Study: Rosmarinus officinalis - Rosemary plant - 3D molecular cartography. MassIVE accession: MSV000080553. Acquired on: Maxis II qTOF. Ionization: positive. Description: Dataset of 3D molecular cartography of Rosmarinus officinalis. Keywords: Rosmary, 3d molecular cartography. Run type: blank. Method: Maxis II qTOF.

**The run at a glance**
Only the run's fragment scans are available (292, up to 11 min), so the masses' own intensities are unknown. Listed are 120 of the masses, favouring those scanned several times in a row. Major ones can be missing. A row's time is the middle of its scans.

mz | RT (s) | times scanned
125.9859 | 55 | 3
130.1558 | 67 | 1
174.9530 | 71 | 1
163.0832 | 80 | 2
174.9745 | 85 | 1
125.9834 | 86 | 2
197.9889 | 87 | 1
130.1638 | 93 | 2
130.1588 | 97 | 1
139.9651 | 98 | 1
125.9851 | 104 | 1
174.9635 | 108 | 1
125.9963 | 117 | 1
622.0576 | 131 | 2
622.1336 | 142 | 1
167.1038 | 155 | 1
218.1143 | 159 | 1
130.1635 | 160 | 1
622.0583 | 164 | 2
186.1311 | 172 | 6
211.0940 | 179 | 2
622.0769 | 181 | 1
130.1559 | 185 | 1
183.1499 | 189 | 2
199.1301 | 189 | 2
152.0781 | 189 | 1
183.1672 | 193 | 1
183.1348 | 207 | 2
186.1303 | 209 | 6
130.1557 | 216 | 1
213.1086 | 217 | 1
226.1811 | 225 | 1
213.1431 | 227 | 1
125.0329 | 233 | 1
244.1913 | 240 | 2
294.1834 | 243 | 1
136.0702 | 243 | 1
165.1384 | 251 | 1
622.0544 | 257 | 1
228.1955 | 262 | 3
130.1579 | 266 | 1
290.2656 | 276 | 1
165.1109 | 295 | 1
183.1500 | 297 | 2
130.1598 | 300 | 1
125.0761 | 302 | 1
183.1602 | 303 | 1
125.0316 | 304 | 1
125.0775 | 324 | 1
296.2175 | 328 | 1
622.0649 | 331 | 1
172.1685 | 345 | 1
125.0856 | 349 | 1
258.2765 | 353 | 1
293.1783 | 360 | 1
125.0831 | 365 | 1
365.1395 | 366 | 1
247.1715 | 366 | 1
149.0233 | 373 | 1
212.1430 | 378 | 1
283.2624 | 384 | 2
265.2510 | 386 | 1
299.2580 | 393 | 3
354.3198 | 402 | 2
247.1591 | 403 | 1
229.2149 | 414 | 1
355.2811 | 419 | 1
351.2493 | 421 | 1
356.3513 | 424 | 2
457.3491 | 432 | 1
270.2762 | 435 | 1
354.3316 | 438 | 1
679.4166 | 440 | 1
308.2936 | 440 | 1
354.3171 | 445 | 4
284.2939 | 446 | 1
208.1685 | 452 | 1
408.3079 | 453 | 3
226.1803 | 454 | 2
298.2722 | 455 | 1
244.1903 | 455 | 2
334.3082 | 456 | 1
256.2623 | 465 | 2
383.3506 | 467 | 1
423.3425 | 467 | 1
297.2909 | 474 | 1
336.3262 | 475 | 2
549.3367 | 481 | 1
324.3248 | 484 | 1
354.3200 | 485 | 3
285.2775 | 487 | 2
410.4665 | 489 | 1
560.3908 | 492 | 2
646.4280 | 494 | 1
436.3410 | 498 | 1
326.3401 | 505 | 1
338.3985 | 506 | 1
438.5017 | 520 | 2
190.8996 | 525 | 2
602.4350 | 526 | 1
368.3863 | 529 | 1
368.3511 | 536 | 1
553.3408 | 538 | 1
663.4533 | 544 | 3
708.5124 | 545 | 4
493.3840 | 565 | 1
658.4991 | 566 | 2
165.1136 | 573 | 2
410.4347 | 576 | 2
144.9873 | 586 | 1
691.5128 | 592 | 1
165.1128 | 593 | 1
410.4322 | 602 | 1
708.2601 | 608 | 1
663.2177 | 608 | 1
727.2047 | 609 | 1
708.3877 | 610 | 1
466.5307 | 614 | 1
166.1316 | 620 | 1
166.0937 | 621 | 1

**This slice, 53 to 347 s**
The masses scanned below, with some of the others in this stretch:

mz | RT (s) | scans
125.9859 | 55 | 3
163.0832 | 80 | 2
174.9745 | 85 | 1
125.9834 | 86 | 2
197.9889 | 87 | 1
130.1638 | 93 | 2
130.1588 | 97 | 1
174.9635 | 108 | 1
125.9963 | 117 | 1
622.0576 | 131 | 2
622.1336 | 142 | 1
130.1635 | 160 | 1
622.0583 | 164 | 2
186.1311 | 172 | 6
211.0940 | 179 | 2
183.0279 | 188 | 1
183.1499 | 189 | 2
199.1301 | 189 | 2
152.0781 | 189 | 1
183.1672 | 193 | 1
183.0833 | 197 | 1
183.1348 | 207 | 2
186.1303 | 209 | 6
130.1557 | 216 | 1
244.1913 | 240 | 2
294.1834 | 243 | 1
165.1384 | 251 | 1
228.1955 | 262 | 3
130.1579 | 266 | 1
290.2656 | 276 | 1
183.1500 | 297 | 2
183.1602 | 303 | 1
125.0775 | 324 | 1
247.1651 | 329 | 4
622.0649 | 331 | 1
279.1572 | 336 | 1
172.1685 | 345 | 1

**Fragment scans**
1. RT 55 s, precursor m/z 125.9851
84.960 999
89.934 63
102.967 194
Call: Likely calcium adduct ion: CaC3H4NO2+. This scan alone may not settle the call. (p = 0.52)

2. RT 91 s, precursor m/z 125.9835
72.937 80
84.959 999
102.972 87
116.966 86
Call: Likely calcium adduct ion: CaC3H4NO2+. (p = 0.89)

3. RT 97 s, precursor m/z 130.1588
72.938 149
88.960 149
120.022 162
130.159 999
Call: Composition C8H20N+; not identified further.

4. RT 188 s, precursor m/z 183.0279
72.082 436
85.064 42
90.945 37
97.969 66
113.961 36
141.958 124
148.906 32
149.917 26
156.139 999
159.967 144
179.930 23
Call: Not annotated.

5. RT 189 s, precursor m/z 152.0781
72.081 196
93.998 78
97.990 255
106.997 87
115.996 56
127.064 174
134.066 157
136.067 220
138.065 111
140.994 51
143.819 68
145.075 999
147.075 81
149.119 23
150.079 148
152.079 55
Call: Mass differences fit H2O to 134.066. By mass alone: 72.081 C4H10N+.

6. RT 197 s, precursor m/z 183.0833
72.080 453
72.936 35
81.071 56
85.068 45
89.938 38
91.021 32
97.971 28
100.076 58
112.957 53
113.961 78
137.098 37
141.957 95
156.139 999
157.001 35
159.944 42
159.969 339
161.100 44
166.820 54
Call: By mass alone: 81.071 C6H9+.

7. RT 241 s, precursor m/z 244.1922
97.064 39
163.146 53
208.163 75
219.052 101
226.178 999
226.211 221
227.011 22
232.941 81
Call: Composition C13H26NO3+; not identified further. This scan alone may not settle the call.

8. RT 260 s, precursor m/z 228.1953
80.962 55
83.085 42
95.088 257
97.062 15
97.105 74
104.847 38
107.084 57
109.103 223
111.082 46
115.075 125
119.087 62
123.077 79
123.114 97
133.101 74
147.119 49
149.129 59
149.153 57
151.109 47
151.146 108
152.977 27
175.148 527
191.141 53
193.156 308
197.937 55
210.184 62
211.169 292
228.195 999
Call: Composition C13H26NO2+; not identified further. This scan alone may not settle the call.

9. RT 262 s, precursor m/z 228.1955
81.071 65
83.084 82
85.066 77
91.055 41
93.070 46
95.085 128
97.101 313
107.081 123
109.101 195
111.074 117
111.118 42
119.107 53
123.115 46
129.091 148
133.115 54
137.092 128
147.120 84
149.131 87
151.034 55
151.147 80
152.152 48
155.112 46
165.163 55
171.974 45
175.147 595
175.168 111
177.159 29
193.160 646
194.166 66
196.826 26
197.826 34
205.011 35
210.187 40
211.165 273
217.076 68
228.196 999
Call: Composition C13H26NO2+; not identified further. This scan alone may not settle the call.

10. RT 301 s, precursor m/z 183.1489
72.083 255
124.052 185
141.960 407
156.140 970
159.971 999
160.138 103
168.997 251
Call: Ion formula probably C10H19N2O+. This spectrum alone may not be enough to confirm it. Much of the strong signal is not assigned to this ion.

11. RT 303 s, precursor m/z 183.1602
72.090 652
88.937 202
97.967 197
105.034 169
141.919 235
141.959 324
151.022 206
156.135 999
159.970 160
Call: Ion C9H19N4+, likely [M+H]+ of C9H18N4; structure open. Much of the strong signal is not assigned to this ion.

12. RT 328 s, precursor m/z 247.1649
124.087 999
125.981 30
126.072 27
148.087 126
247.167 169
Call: Ion formula probably C12H19N6+. This scan alone may not settle the call. (p = 0.66).
Peaks: 124.087 = C6H10N3+ loss of C6H9N3 | 148.087 = C8H10N3+ loss of C4H9N3 | 247.167 = C12H19N6+ (precursor)

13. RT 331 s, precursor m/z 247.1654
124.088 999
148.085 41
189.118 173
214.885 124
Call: Ion formula probably C12H19N6+. (p = 0.51).
Peaks: 124.088 = C6H10N3+ loss of C6H9N3

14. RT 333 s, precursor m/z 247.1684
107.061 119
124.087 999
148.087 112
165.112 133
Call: Ion formula probably C12H19N6+. (p = 0.74).
Peaks: 107.061 = C6H7N2+ loss of C6H12N4 | 124.087 = C6H10N3+ loss of C6H9N3 | 148.087 = C8H10N3+ loss of C4H9N3 | 165.112 = C8H13N4+ loss of C4H6N2

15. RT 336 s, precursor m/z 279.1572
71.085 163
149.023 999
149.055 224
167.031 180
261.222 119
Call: Ion formula probably C16H23O4+. (p = 0.57).
Peaks: 71.085 = C5H11+ | 149.023 = C8H5O3+ loss of C8H18O

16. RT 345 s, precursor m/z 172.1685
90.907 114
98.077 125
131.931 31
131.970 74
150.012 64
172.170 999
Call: Ion formula probably C10H22NO+.

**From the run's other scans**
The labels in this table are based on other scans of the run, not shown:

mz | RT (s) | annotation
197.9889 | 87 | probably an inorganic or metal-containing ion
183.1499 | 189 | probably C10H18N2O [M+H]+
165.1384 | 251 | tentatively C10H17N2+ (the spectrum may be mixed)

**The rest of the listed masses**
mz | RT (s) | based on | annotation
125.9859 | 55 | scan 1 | probably a calcium adduct ion
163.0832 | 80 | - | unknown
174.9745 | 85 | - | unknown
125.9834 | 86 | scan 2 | probably a calcium adduct ion
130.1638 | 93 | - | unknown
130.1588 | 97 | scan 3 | probably C8H20N+
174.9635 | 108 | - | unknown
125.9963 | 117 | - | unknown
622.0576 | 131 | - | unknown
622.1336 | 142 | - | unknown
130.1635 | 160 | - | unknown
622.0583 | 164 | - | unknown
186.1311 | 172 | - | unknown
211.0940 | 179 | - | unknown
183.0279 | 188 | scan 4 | unknown
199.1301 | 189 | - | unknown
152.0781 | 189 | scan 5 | unknown
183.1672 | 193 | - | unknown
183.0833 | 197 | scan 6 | unknown
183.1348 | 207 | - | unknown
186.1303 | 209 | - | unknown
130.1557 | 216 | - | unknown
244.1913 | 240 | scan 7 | probably C13H26NO3+
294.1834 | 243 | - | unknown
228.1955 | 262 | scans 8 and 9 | probably C13H26NO2+
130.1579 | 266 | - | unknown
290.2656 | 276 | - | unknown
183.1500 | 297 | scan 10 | tentatively C10H19N2O+ (the spectrum may be mixed)
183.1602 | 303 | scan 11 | probably C9H18N4 [M+H]+ (the spectrum may be mixed)
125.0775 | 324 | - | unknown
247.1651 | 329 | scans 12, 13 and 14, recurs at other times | tentatively C12H19N6+ (perhaps background, or a peak's tail)
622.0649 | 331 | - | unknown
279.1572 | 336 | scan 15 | tentatively C16H23O4+
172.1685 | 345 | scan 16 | tentatively C10H22NO+